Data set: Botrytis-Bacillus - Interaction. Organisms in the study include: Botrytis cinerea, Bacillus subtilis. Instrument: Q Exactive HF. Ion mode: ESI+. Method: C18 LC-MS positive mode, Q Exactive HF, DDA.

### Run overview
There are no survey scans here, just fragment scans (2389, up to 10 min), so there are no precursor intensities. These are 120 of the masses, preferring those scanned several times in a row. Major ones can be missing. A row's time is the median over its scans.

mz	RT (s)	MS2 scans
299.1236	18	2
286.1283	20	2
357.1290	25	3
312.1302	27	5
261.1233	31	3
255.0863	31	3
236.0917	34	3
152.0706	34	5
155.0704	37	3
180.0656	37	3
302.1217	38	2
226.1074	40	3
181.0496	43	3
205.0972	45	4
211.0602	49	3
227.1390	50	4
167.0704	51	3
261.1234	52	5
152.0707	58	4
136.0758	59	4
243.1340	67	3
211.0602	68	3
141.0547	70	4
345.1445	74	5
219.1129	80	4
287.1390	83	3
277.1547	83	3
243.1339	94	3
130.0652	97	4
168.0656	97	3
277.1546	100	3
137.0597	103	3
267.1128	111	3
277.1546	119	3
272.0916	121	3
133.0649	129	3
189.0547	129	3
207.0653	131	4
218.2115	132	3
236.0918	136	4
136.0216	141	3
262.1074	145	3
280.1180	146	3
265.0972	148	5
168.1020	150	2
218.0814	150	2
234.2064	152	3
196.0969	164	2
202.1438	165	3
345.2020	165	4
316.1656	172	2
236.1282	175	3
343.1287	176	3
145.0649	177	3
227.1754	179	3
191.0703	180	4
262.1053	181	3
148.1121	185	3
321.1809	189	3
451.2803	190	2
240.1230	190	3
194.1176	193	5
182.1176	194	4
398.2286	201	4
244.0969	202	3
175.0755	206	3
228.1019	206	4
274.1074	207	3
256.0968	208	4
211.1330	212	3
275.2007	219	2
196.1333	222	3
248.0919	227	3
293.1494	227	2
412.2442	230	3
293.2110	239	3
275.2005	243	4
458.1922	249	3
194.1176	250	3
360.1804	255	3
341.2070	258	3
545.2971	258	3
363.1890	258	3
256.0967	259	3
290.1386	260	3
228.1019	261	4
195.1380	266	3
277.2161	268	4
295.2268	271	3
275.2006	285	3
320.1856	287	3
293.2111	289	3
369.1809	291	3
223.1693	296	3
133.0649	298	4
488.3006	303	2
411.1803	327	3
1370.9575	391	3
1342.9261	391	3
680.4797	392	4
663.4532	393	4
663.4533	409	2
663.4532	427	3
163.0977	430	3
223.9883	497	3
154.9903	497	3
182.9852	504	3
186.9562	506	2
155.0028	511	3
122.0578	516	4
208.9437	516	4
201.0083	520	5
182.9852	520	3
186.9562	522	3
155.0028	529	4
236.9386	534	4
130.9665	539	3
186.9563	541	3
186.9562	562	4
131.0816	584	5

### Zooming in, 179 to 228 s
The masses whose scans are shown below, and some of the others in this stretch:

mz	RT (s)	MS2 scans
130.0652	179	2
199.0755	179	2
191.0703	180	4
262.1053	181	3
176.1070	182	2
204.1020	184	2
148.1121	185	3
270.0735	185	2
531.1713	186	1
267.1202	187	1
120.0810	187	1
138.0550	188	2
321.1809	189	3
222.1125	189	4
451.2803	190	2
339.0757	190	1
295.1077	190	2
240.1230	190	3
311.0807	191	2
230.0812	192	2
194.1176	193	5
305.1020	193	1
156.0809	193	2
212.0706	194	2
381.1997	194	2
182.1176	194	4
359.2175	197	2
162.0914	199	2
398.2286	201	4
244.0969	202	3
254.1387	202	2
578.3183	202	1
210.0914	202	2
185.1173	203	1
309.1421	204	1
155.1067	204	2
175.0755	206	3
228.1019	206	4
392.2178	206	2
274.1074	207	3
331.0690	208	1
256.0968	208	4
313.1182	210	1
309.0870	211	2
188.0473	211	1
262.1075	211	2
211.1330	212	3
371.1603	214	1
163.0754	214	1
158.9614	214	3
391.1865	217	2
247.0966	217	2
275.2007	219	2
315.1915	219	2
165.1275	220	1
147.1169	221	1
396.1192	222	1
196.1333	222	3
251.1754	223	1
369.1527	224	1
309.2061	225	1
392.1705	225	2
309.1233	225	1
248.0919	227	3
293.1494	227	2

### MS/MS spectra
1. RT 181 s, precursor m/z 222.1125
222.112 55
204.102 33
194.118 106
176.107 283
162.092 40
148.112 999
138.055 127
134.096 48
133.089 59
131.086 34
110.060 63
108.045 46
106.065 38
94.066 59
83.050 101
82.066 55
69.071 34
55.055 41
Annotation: C12H16NO3+; most likely C12H15NO3 as [M+H]+. No structure assigned. (p = 0.93).
Fragment ions:
m/z 222.112 precursor
m/z 194.118 C11H16NO2+
m/z 176.107 C11H14NO+
m/z 162.092 C10H12NO+
m/z 148.112 C10H14N+
m/z 138.055 C7H8NO2+
m/z 134.096 C9H12N+
m/z 110.060 C6H8NO+
m/z 108.045 C6H6NO+
m/z 94.066 C6H8N+
m/z 83.050 C5H7O+
m/z 82.066 C5H8N+
m/z 55.055 C4H7+
Possible structures for C12H15NO3 [M+H]+ (probability):
15% CCC(C)C1C(=O)OCc2ccc(C=O)n21
12% CC(C)CC1C(=O)OCc2ccc(C=O)n21
3% Cc1ccc(C=O)n1C1C(=O)OC(C)C1C (in silico)
70% not listed

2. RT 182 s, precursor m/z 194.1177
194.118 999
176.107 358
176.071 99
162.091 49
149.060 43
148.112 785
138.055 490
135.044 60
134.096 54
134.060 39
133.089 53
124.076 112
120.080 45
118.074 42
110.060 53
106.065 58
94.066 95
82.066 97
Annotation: Ion formula C11H16NO2+; adduct and structure open. (p = 1.00).
Fragment ions:
m/z 194.118 precursor
m/z 176.107 C11H14NO+
m/z 162.091 C10H12NO+
m/z 149.060 C9H9O2+
m/z 148.112 C10H14N+
m/z 138.055 C7H8NO2+
m/z 135.044 C8H7O2+
m/z 134.096 C9H12N+
m/z 134.060 C8H8NO+
m/z 124.076 C7H10NO+
m/z 120.080 C8H10N+
m/z 110.060 C6H8NO+
m/z 106.065 C7H8N+
m/z 94.066 C6H8N+
m/z 82.066 C5H8N+

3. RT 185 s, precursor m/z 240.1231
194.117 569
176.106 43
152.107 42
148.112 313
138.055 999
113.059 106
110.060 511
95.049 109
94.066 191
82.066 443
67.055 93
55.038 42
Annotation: C12H18NO4+; most likely C12H17NO4 as [M+H]+. No structure assigned. (p = 0.95).
Fragment ions:
m/z 194.117 C11H16NO2+
m/z 152.107 C9H14NO+
m/z 148.112 C10H14N+
m/z 138.055 C7H8NO2+
m/z 113.059 C6H9O2+
m/z 110.060 C6H8NO+
m/z 95.049 C6H7O+
m/z 94.066 C6H8N+
m/z 82.066 C5H8N+
m/z 67.055 C5H7+

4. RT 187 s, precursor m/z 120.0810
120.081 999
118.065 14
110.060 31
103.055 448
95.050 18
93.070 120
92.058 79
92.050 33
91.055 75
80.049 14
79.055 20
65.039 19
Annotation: Ion formula C8H10N+; adduct and structure open. (p = 1.00).
Fragment ions:
m/z 120.081 precursor
m/z 103.055 C8H7+
m/z 93.070 C7H9+
m/z 92.050 C6H6N+
m/z 91.055 C7H7+
m/z 79.055 C6H7+
m/z 65.039 C5H5+

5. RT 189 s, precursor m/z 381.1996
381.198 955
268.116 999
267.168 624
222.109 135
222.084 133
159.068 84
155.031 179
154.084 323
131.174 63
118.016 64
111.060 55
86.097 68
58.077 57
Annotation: C17H30N2NaO6+; most likely C17H30N2O6 as [M+Na]+. No structure assigned. (p = 0.97). Class: Carboxylic acids and derivatives.
Fragment ions:
m/z 381.198 precursor
m/z 268.116 C11H19NNaO5+
m/z 267.168 C12H24N2NaO3+
m/z 155.031 C5H8NaO4+
m/z 154.084 C6H13NNaO2+
m/z 86.097 C5H12N+
Possible structures for C17H30N2O6 [M+Na]+ (probability):
14% CC(C)CC(NC(=O)C(CC(C)C)NC(=O)CCCC(=O)O)C(=O)O (in silico)
3% CCC(C)C(NC(=O)C(CC(C)C)NC(=O)CCCC(=O)O)C(=O)O (in silico)
83% not listed

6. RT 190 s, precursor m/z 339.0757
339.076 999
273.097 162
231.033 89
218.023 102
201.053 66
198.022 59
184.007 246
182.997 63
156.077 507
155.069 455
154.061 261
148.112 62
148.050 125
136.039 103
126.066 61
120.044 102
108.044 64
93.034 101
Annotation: C13H15N4O5S+; most likely C13H14N4O5S as [M+H]+. No structure assigned. (p = 0.98).
Fragment ions:
m/z 339.076 precursor
m/z 201.053 C10H7N3O2+•
m/z 198.022 C8H8NO3S+
m/z 184.007 C7H6NO3S+
m/z 182.997 C5H3N4O2S+
m/z 156.077 C6H10N3O2+
m/z 155.069 C6H9N3O2+•
m/z 154.061 C6H8N3O2+
m/z 148.112 C10H14N+
m/z 148.050 C7H6N3O+
m/z 136.039 C7H6NO2+
m/z 126.066 C5H8N3O+
m/z 120.044 C7H6NO+
m/z 108.044 C6H6NO+
m/z 93.034 C6H5O+
Possible structures for C13H14N4O5S [M+H]+ (probability):
49% COc1cc(NS(=O)(=O)c2ccc(NC=O)cc2)nc(OC)n1
6% COc1cc(OC)nc(NS(=O)(=O)c2ccc(NC=O)cc2)n1 (in silico)
45% not listed

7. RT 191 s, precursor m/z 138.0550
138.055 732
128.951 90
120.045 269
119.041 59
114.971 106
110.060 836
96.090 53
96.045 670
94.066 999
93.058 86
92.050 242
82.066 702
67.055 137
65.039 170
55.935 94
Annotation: Ion formula C7H8NO2+; adduct and structure open. (p = 1.00).
Fragment ions:
m/z 138.055 precursor
m/z 120.045 C7H6NO+
m/z 110.060 C6H8NO+
m/z 96.045 C5H6NO+
m/z 94.066 C6H8N+
m/z 92.050 C6H6N+
m/z 82.066 C5H8N+
m/z 67.055 C5H7+
m/z 65.039 C5H5+

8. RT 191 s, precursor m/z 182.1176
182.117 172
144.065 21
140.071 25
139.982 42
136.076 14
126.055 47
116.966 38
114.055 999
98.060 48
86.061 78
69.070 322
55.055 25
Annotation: Ion formula C10H16NO2+; adduct and structure open. (p = 1.00).
Fragment ions:
m/z 182.117 precursor
m/z 126.055 C6H8NO2+
m/z 114.055 C5H8NO2+
m/z 98.060 C5H8NO+
m/z 86.061 C4H8NO+
m/z 69.070 C5H9+

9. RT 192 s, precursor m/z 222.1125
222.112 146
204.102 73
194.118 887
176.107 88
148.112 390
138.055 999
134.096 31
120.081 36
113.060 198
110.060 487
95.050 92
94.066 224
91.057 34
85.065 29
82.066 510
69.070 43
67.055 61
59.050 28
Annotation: C12H16NO3+; most likely C12H15NO3 as [M+H]+. No structure assigned. (p = 0.80).
Fragment ions:
m/z 222.112 precursor
m/z 204.102 C12H14NO2+
m/z 194.118 C11H16NO2+
m/z 176.107 C11H14NO+
m/z 148.112 C10H14N+
m/z 138.055 C7H8NO2+
m/z 113.060 C6H9O2+
m/z 110.060 C6H8NO+
m/z 95.050 C6H7O+
m/z 94.066 C6H8N+
m/z 82.066 C5H8N+
m/z 69.070 C5H9+
m/z 67.055 C5H7+
Possible structures for C12H15NO3 [M+H]+ (probability):
31% CCC(C)C1C(=O)OCc2ccc(C=O)n21
3% Cc1ccc(C=O)n1C1C(=O)OC(C)C1C (in silico)
66% not listed

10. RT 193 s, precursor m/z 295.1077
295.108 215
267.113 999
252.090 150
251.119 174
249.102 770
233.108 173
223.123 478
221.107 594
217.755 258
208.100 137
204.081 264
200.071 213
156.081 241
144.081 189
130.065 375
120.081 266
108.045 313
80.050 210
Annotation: C17H15N2O3+; most likely C17H14N2O3 as [M+H]+. No structure assigned. (p = 0.97).
Fragment ions:
m/z 295.108 precursor
m/z 267.113 C16H15N2O2+
m/z 252.090 C15H12N2O2+•
m/z 251.119 C16H15N2O+
m/z 249.102 C16H13N2O+
m/z 233.108 C16H13N2+
m/z 223.123 C15H15N2+
m/z 221.107 C15H13N2+
m/z 208.100 C14H12N2+•
m/z 204.081 C15H10N+
m/z 200.071 C12H10NO2+
m/z 156.081 C11H10N+
m/z 144.081 C10H10N+
m/z 130.065 C9H8N+
m/z 120.081 C8H10N+
m/z 108.045 C6H6NO+
m/z 80.050 C5H6N+
Possible structures for C17H14N2O3 [M+H]+ (probability):
10% O=Cc1ccc2n1C(Cc1c[nH]c3ccccc13)C(=O)OC2
4% O=Cc1ccc2n1C(C(=O)O)Cc1c([nH]c3ccccc13)C2 (in silico)
86% not listed

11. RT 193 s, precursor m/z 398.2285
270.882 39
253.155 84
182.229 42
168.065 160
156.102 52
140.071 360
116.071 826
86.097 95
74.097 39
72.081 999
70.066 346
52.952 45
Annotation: C19H32N3O6+; most likely C19H31N3O6 as [M+H]+. No structure assigned. (p = 0.97).
Fragment ions:
m/z 253.155 C13H21N2O3+
m/z 168.065 C8H10NO3+
m/z 156.102 C8H14NO2+
m/z 140.071 C7H10NO2+
m/z 116.071 C5H10NO2+
m/z 86.097 C5H12N+
m/z 72.081 C4H10N+
m/z 70.066 C4H8N+

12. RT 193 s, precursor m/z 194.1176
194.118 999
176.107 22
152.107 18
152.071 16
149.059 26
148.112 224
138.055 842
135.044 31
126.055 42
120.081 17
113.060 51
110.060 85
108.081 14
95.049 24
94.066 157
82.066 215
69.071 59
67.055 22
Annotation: Ion formula C11H16NO2+; adduct and structure open. Possibly formed in the source. (p = 1.00).
Fragment ions:
m/z 194.118 precursor
m/z 148.112 C10H14N+
m/z 138.055 C7H8NO2+
m/z 126.055 C6H8NO2+
m/z 113.060 C6H9O2+
m/z 110.060 C6H8NO+
m/z 94.066 C6H8N+
m/z 82.066 C5H8N+
m/z 69.071 C5H9+

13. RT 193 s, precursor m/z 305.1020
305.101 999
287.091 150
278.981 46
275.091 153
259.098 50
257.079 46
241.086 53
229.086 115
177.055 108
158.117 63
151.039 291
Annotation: C16H17O6+; most likely C16H16O6 as [M+H]+. No structure assigned. (p = 0.96).
Fragment ions:
m/z 305.101 precursor
m/z 275.091 C15H15O5+
m/z 259.098 C15H15O4+
m/z 241.086 C15H13O3+
m/z 229.086 C14H13O3+
m/z 177.055 C10H9O3+
m/z 151.039 C8H7O3+
Possible structures for C16H16O6 [M+H]+ (probability):
27% Photinide B, COc1cccc2c1C(=O)C(=C(CO)C1OC(=O)CC1C)O2
73% not listed

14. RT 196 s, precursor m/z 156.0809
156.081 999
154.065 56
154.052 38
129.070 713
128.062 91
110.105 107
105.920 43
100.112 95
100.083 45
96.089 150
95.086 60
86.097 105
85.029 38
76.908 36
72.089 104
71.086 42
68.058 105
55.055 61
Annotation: Ion formula probably C11H10N+. (p = 0.61).
Fragment ions:
m/z 156.081 precursor
m/z 129.070 C10H9+
m/z 128.062 C10H8+•

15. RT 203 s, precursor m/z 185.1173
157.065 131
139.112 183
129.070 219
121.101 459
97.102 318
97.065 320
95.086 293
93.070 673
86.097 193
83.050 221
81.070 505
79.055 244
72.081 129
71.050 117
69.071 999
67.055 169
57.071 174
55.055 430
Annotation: Neutral losses: CH2O2 to 139.112, CH2O2 + H2O to 121.101. By mass alone: 139.112 C9H15O+, 121.101 C9H13+, 97.102 C7H13+, 97.065 C6H9O+, 95.086 C7H11+, 93.070 C7H9+, 83.050 C5H7O+, 81.070 C6H9+, 79.055 C6H7+, 69.071 C5H9+.

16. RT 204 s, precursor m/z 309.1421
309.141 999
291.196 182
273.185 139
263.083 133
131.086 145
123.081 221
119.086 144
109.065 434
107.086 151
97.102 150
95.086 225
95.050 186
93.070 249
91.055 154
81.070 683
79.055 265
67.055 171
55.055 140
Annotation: C13H22N2NaO5+; most likely C13H22N2O5 as [M+Na]+. No structure assigned. (p = 0.92). Class: Carboxylic acids and derivatives. Another ion of the same compound would help confirm this.
Fragment ions:
m/z 309.141 precursor
m/z 131.086 C10H11+
m/z 123.081 C8H11O+
m/z 119.086 C9H11+
m/z 109.065 C7H9O+
m/z 107.086 C8H11+
m/z 97.102 C7H13+
m/z 95.086 C7H11+
m/z 95.050 C6H7O+
m/z 93.070 C7H9+
m/z 91.055 C7H7+
m/z 81.070 C6H9+
m/z 79.055 C6H7+
m/z 67.055 C5H7+
m/z 55.055 C4H7+

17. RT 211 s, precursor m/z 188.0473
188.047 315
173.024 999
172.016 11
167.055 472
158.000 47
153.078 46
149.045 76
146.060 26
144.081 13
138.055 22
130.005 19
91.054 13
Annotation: Ion formula C8H11ClNO2+; adduct and structure open. Possibly formed in the source. (p = 0.96).
Fragment ions:
m/z 188.047 precursor
m/z 173.024 C7H8ClNO2+•
m/z 158.000 C6H5ClNO2+

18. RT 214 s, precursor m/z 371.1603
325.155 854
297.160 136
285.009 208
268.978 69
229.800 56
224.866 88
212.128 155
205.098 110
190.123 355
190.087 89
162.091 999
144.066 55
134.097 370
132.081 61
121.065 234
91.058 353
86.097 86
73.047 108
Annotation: C20H23N2O5+; most likely C20H22N2O5 as [M+H]+. No structure assigned. (p = 0.98). Class: Carboxylic acids and derivatives.
Fragment ions:
m/z 325.155 C19H21N2O3+
m/z 297.160 C18H21N2O2+
m/z 212.128 C11H18NO3+
m/z 205.098 C11H13N2O2+
m/z 190.123 C12H16NO+
m/z 190.087 C11H12NO2+
m/z 162.091 C10H12NO+
m/z 144.066 C6H10NO3+
m/z 134.097 C9H12N+
m/z 132.081 C9H10N+
m/z 121.065 C8H9O+
m/z 86.097 C5H12N+

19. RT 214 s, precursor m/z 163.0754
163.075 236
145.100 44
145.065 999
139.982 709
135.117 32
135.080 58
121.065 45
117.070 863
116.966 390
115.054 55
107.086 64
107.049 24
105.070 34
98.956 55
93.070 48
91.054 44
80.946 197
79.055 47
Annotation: Ion formula C10H11O2+; adduct and structure open. (p = 0.93).
Fragment ions:
m/z 163.075 precursor
m/z 145.065 C10H9O+
m/z 135.080 C9H11O+
m/z 121.065 C8H9O+
m/z 117.070 C9H9+
m/z 115.054 C9H7+
m/z 107.086 C8H11+
m/z 93.070 C7H9+
m/z 91.054 C7H7+
m/z 79.055 C6H7+

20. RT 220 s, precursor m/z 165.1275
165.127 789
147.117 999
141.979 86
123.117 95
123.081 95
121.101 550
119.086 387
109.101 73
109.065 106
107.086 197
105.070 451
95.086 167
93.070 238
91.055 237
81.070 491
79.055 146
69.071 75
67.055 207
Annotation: C11H17O+; most likely C11H16O as [M+H]+. No structure assigned. (p = 0.82).
Fragment ions:
m/z 165.127 precursor
m/z 147.117 C11H15+
m/z 123.117 C9H15+
m/z 123.081 C8H11O+
m/z 121.101 C9H13+
m/z 119.086 C9H11+
m/z 109.101 C8H13+
m/z 109.065 C7H9O+
m/z 107.086 C8H11+
m/z 105.070 C8H9+
m/z 95.086 C7H11+
m/z 93.070 C7H9+
m/z 91.055 C7H7+
m/z 81.070 C6H9+
m/z 79.055 C6H7+
m/z 69.071 C5H9+
m/z 67.055 C5H7+
Possible structures for C11H16O [M+H]+ (probability):
10% bicyclo[5.3.1]undec-7-en-2-one, O=C1CCCCC2=CCCC1C2
90% not listed

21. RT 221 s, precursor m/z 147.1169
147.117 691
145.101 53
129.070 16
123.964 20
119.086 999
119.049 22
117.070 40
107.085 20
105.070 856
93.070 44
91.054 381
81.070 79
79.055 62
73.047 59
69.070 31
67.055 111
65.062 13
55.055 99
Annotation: Appears at about the same time as scan 20, and together they fit one molecule, C11H16O, as [M+H]+ there and [M+H-H2O]+ here. So this ion is probably C11H15+.
Fragment ions:
m/z 147.117 precursor
m/z 119.086 C9H11+
m/z 117.070 C9H9+
m/z 105.070 C8H9+
m/z 93.070 C7H9+
m/z 91.054 C7H7+
m/z 81.070 C6H9+
m/z 79.055 C6H7+
m/z 67.055 C5H7+
m/z 55.055 C4H7+

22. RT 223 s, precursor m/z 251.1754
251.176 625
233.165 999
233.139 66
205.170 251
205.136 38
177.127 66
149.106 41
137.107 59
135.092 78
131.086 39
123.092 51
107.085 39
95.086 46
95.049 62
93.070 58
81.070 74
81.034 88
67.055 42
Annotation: C14H23N2O2+; most likely C14H22N2O2 as [M+H]+. No structure assigned. (p = 0.85).
Fragment ions:
m/z 251.176 precursor
m/z 233.165 C14H21N2O+
m/z 205.170 C13H21N2+
m/z 177.127 C12H17O+
m/z 137.107 C8H13N2+
m/z 135.092 C8H11N2+
m/z 123.092 C7H11N2+
m/z 95.086 C7H11+
m/z 95.049 C6H7O+
m/z 93.070 C7H9+
m/z 81.070 C6H9+
m/z 81.034 C5H5O+
m/z 67.055 C5H7+

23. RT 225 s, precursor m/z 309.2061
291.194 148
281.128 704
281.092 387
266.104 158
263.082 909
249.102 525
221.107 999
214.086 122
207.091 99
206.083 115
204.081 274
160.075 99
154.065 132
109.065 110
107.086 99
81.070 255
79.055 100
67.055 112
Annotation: Ion formula C18H29O4+; adduct and structure open. Another ion of the same compound would help confirm this. Some main peaks are unassigned, so the spectrum may be mixed.

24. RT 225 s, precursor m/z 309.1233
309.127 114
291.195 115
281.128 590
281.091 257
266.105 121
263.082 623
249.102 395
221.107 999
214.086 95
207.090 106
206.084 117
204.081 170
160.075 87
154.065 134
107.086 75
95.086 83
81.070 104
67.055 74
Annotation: C18H17N2O3+; most likely C18H16N2O3 as [M+H]+. No structure assigned. (p = 0.75).
Fragment ions:
m/z 309.127 precursor
m/z 266.105 C16H14N2O2+•
m/z 263.082 C16H11N2O2+
m/z 249.102 C16H13N2O+
m/z 221.107 C15H13N2+
m/z 207.090 C11H13NO3+•
m/z 206.084 C14H10N2+•
m/z 204.081 C15H10N+
m/z 154.065 C11H8N+
m/z 107.086 C8H11+
m/z 95.086 C7H11+
m/z 81.070 C6H9+
m/z 67.055 C5H7+

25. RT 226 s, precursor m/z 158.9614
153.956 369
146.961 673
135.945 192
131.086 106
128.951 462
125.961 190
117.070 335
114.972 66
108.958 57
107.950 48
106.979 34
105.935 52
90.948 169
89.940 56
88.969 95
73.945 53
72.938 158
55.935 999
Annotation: Reads as salt cluster ion. (p = 0.80)

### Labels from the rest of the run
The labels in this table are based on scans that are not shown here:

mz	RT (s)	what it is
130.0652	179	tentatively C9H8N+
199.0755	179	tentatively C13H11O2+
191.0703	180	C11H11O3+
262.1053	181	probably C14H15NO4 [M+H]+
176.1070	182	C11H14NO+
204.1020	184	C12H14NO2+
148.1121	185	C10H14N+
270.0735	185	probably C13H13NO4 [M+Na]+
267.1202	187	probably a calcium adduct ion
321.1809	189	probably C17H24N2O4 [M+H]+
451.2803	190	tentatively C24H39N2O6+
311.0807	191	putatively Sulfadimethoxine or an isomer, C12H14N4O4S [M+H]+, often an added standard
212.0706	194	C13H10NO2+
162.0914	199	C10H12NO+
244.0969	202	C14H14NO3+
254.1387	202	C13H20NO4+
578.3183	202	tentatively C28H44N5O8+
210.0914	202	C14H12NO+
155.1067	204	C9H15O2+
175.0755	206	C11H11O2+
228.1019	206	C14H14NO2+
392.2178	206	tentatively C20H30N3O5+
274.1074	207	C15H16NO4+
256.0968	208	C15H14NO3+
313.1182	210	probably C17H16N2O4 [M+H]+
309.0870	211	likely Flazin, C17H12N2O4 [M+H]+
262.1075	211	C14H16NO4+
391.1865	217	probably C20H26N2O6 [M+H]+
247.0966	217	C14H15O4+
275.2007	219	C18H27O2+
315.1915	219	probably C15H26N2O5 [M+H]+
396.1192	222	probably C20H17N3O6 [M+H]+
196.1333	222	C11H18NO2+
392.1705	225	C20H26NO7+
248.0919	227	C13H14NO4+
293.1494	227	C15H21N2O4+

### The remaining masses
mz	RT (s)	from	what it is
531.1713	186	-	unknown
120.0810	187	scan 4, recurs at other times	C8H10N+ (perhaps background, or a peak's tail)
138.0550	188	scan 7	C7H8NO2+
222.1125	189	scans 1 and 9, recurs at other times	probably C12H15NO3 [M+H]+ (perhaps background, or a peak's tail)
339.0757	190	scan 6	probably C13H14N4O5S [M+H]+
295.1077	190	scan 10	probably C17H14N2O3 [M+H]+
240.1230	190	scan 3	probably C12H17NO4 [M+H]+
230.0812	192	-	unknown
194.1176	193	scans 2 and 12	C11H16NO2+
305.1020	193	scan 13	probably C16H16O6 [M+H]+
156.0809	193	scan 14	tentatively C11H10N+
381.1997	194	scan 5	probably C17H30N2O6 [M+Na]+
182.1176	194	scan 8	C10H16NO2+
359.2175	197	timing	probably [M+H]+ of the molecule that gives 381.1997 (C17H30N2O6)
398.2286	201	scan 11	probably C19H31N3O6 [M+H]+
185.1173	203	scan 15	unknown
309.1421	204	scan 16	probably C13H22N2O5 [M+Na]+
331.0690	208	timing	probably [M+Na]+ of the molecule that gives 309.0870 (likely Flazin)
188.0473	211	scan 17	probably C8H11ClNO2+
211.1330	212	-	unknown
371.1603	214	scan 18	probably C20H22N2O5 [M+H]+
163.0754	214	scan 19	C10H11O2+
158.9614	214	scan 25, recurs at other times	probably a salt cluster ion (perhaps background, or a peak's tail)
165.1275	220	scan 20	probably C11H16O [M+H]+
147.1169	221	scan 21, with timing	probably [M+H-H2O]+ of the molecule that gives 165.1275 (C11H16O)
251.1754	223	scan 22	probably C14H22N2O2 [M+H]+
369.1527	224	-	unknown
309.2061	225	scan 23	probably C18H29O4+ (the spectrum may be mixed)
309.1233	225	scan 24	probably C18H16N2O3 [M+H]+

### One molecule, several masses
- At 194 s, 2 masses probably come from one molecule, C17H30N2O6: 381.1997 [M+Na]+ and 359.2175 [M+H]+.
- At 211 s, 2 masses probably come from one molecule, likely Flazin (C17H12N2O4): 309.0870 [M+H]+ and 331.0690 [M+Na]+.
- At 220 s, 2 masses probably come from one molecule, C11H16O: 165.1275 [M+H]+ and 147.1169 [M+H-H2O]+.